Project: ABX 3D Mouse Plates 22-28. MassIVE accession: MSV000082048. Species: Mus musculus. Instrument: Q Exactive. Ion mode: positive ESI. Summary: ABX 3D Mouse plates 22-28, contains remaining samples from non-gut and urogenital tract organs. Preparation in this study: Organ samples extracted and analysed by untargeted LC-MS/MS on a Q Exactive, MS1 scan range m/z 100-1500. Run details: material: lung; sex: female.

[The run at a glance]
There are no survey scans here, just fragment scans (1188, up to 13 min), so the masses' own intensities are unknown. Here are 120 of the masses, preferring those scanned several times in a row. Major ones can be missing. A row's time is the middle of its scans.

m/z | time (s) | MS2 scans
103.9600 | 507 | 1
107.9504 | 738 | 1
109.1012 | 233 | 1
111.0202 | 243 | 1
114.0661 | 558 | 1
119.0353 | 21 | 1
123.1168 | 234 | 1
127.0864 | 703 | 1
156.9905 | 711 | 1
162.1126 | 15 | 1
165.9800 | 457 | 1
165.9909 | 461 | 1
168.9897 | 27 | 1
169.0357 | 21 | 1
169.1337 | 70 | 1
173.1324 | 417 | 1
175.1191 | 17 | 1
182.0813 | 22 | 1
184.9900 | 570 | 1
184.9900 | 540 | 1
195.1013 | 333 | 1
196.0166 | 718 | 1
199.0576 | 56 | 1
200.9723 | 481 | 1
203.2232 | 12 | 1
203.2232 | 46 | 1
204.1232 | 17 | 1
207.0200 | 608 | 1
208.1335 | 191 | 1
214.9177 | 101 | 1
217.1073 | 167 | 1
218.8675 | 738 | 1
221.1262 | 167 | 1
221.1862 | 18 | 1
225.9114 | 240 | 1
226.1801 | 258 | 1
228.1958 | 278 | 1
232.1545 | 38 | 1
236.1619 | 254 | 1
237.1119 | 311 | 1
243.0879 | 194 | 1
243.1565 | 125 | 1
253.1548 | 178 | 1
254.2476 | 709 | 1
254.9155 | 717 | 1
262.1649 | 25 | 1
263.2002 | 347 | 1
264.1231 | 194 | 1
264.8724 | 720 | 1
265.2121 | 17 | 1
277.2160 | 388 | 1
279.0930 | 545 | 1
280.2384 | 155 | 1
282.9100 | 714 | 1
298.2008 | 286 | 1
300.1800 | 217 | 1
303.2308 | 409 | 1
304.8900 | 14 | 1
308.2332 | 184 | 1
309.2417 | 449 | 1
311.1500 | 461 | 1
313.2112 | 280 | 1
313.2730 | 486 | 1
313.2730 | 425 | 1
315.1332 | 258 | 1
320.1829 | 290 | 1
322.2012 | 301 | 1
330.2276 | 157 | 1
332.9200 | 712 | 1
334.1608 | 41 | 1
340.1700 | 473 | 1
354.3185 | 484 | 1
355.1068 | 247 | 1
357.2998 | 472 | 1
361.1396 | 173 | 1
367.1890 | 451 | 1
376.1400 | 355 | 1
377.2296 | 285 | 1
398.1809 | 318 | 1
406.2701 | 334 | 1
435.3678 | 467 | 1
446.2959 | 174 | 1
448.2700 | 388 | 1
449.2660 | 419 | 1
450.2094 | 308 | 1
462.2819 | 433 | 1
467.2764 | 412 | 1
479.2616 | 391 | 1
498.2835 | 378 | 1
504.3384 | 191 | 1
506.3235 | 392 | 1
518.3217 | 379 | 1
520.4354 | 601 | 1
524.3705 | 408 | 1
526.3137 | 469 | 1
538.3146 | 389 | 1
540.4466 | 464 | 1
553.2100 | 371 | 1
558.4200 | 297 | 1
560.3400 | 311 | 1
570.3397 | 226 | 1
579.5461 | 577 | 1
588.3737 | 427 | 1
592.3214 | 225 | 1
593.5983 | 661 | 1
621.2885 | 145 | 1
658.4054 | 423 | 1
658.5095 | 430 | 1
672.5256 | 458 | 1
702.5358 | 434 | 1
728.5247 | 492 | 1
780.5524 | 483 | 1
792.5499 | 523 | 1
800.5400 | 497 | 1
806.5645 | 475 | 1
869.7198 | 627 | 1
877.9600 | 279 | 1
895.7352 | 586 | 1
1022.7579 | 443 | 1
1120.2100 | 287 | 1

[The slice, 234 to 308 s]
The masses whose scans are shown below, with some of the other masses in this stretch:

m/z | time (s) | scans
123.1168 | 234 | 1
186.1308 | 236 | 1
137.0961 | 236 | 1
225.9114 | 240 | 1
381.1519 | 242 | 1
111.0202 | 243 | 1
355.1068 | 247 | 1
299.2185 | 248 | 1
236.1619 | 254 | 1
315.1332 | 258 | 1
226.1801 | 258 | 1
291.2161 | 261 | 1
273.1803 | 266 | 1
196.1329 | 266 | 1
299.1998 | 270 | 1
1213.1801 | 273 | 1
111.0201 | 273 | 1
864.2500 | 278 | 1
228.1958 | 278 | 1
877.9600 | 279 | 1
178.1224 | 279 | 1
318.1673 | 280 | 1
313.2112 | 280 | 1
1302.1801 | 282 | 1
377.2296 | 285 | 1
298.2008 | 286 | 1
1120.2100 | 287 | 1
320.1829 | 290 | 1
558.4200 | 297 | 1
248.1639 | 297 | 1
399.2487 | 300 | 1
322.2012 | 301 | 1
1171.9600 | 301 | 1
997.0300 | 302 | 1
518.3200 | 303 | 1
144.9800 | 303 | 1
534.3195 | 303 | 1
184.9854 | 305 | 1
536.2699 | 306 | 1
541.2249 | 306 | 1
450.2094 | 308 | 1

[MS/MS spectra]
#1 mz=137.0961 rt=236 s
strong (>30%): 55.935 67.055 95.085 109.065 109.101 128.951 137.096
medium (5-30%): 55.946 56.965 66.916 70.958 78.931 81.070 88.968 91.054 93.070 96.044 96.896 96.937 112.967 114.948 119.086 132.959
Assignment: Ion formula C9H13O+; adduct and structure open. (p = 1.00).
Fragment ions:
67.055 C5H7+ (loss of C4H6O)
81.070 C6H9+ (loss of C3H4O)
91.054 C7H7+ (loss of C2H6O)
93.070 C7H9+ (loss of C2H4O)
95.085 C7H11+ (loss of C2H2O)
109.065 C7H9O+ (loss of C2H4)
109.101 C8H13+ (loss of CO)
119.086 C9H11+ (loss of H2O)
137.096 C9H13O+ (precursor)

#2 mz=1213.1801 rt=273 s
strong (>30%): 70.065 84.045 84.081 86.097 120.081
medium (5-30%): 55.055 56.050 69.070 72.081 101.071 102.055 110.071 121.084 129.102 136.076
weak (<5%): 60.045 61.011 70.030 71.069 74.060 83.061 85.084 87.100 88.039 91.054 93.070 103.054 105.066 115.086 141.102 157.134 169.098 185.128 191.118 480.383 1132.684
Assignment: By mass alone: 136.076 C8H10NO+, 129.102 C6H13N2O+, 120.081 C8H10N+, 110.071 C5H8N3+, 102.055 C4H8NO2+, 101.071 C4H9N2O+, 86.097 C5H12N+, 84.081 C5H10N+, 84.045 C4H6NO+, 72.081 C4H10N+, 70.065 C4H8N+, 69.070 C5H9+, 56.050 C3H6N+, 55.055 C4H7+. Formula: undetermined. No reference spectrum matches.

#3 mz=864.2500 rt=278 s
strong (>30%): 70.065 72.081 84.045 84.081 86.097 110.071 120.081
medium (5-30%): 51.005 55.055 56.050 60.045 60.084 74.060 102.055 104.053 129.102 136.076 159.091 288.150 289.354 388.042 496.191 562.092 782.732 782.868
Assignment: By mass alone: 159.091 C10H11N2+, 136.076 C8H10NO+, 129.102 C6H13N2O+, 120.081 C8H10N+, 110.071 C5H8N3+, 102.055 C4H8NO2+, 86.097 C5H12N+, 84.081 C5H10N+, 84.045 C4H6NO+, 74.060 C3H8NO+, 72.081 C4H10N+, 70.065 C4H8N+, 60.045 C2H6NO+, 56.050 C3H6N+, 55.055 C4H7+. Formula: undetermined. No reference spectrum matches.

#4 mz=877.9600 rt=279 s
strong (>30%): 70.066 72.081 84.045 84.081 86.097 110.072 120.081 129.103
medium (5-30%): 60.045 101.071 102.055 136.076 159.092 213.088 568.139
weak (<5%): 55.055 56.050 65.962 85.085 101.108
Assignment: By mass alone: 159.092 C10H11N2+, 136.076 C8H10NO+, 129.103 C6H13N2O+, 120.081 C8H10N+, 110.072 C5H8N3+, 102.055 C4H8NO2+, 101.071 C4H9N2O+, 86.097 C5H12N+, 84.081 C5H10N+, 84.045 C4H6NO+, 72.081 C4H10N+, 70.066 C4H8N+. Formula: undetermined. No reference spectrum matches.

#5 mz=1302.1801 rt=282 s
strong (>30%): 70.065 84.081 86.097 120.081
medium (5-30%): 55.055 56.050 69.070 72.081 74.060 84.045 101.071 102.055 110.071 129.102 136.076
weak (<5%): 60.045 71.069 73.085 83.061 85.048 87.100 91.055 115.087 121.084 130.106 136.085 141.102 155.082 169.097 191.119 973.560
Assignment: By mass alone: 136.076 C8H10NO+, 129.102 C6H13N2O+, 120.081 C8H10N+, 110.071 C5H8N3+, 102.055 C4H8NO2+, 101.071 C4H9N2O+, 86.097 C5H12N+, 84.081 C5H10N+, 84.045 C4H6NO+, 74.060 C3H8NO+, 72.081 C4H10N+, 70.065 C4H8N+, 69.070 C5H9+, 56.050 C3H6N+, 55.055 C4H7+. Formula: undetermined. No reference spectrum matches.

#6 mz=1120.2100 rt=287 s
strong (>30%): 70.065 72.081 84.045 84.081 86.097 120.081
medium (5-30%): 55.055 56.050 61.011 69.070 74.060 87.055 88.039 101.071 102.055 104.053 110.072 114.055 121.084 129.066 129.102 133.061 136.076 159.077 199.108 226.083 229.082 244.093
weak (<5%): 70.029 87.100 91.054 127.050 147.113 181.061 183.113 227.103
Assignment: By mass alone: 159.077 C6H11N2O3+, 136.076 C8H10NO+, 129.102 C6H13N2O+, 129.066 C5H9N2O2+, 120.081 C8H10N+, 114.055 C5H8NO2+, 110.072 C5H8N3+, 102.055 C4H8NO2+, 101.071 C4H9N2O+, 88.039 C3H6NO2+, 87.055 C3H7N2O+, 86.097 C5H12N+, 84.081 C5H10N+, 84.045 C4H6NO+, 74.060 C3H8NO+, 72.081 C4H10N+, 70.065 C4H8N+, 69.070 C5H9+, 56.050 C3H6N+, 55.055 C4H7+. Formula: undetermined. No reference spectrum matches.

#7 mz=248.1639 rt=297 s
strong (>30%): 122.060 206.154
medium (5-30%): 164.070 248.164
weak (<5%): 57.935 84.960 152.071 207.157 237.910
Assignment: Ion C15H22NO2+, likely [M+H]+ of C15H21NO2; structure open. (p = 0.87).
Fragment ions:
122.060 C7H8NO+
164.070 C9H10NO2+ (loss of C6H12)
206.154 C13H20NO+ (loss of C2H2O)
248.164 C15H22NO2+ (precursor)

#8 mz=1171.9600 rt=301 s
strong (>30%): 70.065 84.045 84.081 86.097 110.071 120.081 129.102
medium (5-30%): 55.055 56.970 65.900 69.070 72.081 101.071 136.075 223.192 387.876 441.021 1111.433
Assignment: By mass alone: 129.102 C6H13N2O+, 120.081 C8H10N+, 110.071 C5H8N3+, 101.071 C4H9N2O+, 86.097 C5H12N+, 84.081 C5H10N+, 84.045 C4H6NO+, 72.081 C4H10N+, 70.065 C4H8N+, 69.070 C5H9+, 55.055 C4H7+. Formula: undetermined. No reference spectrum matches.

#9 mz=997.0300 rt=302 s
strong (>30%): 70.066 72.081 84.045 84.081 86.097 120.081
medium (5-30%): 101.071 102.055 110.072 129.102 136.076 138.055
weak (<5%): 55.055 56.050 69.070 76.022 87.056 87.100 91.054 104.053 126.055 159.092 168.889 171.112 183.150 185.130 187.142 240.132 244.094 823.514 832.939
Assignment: By mass alone: 138.055 C7H8NO2+, 136.076 C8H10NO+, 129.102 C6H13N2O+, 120.081 C8H10N+, 102.055 C4H8NO2+, 101.071 C4H9N2O+, 86.097 C5H12N+, 84.081 C5H10N+, 84.045 C4H6NO+, 72.081 C4H10N+, 70.066 C4H8N+. Formula: undetermined. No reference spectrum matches.

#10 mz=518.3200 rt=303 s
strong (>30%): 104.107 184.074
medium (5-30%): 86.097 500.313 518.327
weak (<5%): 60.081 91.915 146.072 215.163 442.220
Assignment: By mass alone: 104.107 C5H14NO+, 86.097 C5H12N+. Formula: undetermined. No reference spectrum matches.

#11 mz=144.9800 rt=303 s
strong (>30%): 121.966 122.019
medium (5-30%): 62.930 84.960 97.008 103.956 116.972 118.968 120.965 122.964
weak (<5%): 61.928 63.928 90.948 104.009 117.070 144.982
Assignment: Reads as inorganic or metal-containing ion. (p = 0.80)

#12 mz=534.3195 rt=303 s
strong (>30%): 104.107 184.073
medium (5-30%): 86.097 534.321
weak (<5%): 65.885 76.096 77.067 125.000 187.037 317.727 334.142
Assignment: Likely the lipid PC 18:2 (C26H48NO8P, [M+H]+). (p = 0.88).
Fragment ions:
86.097 C5H12N+
104.107 C5H14NO+
125.000 C2H6O4P+
184.073 C5H15NO4P+
534.321 C26H49NO8P+ (precursor)

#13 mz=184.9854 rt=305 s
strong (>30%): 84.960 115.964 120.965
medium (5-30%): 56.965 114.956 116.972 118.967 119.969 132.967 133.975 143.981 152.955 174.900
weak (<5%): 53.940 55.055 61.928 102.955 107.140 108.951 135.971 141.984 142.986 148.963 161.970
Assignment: Reads as inorganic or metal-containing ion. (p = 0.80)

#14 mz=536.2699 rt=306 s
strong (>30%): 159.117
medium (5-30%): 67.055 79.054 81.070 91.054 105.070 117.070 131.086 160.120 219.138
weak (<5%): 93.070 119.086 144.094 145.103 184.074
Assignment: Ion C24H42NO12+, likely [M+NH4]+ of C24H38O12; structure open. A better scan would help confirm this. (p = 0.70).
Fragment ions:
67.055 C5H7+
79.054 C6H7+
81.070 C6H9+
91.054 C7H7+
93.070 C7H9+
105.070 C8H9+
117.070 C9H9+
131.086 C10H11+
159.117 C12H15+
219.138 C14H19O2+

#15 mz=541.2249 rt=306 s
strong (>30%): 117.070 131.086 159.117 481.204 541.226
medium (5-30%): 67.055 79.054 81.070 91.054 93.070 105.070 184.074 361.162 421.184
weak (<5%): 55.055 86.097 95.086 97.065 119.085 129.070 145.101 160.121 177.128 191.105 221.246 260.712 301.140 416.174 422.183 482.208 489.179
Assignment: Comes out with scan 14, and together they fit one molecule, C24H38O12, as [M+NH4]+ there and [M+Na]+ here. So this ion is probably C24H38NaO12+.
Fragment ions:
67.055 C5H7+
79.054 C6H7+
81.070 C6H9+
91.054 C7H7+
93.070 C7H9+
105.070 C8H9+
117.070 C9H9+
131.086 C10H11+
159.117 C12H15+
361.162 C18H26NaO6+
421.184 C20H30NaO8+
481.204 C22H34NaO10+ (loss of C2H4O2)
541.226 C24H38NaO12+ (precursor)
Candidates for C24H38O12 [M+Na]+, with the chance of each:
(3,5,7,9,11-pentaacetyloxy-10-methylundecyl) acetate, CC(=O)OCCC(CC(CC(CC(OC(C)=O)C(C)COC(C)=O)OC(C)=O)OC(C)=O)OC(C)=O (13%)
CC(=O)OCCC(CC(CC(CC(CC(C)OC(C)=O)OC(C)=O)OC(C)=O)OC(C)=O)OC(C)=O (in silico) (9%)
not listed (78%)

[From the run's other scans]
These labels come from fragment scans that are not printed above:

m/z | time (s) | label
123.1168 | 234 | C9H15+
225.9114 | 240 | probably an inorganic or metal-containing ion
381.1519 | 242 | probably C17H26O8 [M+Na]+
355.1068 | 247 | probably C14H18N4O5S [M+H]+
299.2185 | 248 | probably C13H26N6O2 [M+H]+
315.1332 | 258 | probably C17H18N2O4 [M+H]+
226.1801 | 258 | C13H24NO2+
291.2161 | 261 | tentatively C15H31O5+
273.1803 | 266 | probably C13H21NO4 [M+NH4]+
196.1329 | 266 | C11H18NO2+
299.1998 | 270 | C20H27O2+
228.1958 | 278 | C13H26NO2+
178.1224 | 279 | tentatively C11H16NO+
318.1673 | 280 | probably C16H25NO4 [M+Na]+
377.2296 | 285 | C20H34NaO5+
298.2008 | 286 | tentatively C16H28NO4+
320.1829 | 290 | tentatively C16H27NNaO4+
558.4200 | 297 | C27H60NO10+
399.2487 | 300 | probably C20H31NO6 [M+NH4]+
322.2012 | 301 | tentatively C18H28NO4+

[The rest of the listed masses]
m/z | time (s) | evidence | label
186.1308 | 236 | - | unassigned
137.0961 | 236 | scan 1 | C9H13O+
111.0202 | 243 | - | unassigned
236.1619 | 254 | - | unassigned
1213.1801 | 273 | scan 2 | unassigned
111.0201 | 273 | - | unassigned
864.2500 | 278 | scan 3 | unassigned
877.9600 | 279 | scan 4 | unassigned
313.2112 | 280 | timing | probably [M+NH4]+ of the molecule that gives 318.1673 (C16H25NO4)
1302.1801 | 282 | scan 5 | unassigned
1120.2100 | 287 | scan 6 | unassigned
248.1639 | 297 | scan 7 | probably C15H21NO2 [M+H]+
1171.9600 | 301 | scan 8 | unassigned
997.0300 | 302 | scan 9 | unassigned
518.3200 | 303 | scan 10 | unassigned
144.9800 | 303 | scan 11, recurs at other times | probably an inorganic or metal-containing ion (perhaps background, or a peak's tail)
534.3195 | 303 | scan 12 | likely PC 18:2, C26H48NO8P [M+H]+
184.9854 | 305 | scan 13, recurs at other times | probably an inorganic or metal-containing ion (perhaps background, or a peak's tail)
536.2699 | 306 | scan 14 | probably C24H38O12 [M+NH4]+
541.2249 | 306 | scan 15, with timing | probably [M+Na]+ of the molecule that gives 536.2699 (C24H38O12)
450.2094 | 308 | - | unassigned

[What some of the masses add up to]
- At 280 s, 2 masses probably come from one molecule, C16H25NO4: 318.1673 [M+Na]+ and 313.2112 [M+NH4]+.
- At 306 s, 2 masses probably come from one molecule, C24H38O12: 536.2699 [M+NH4]+ and 541.2249 [M+Na]+.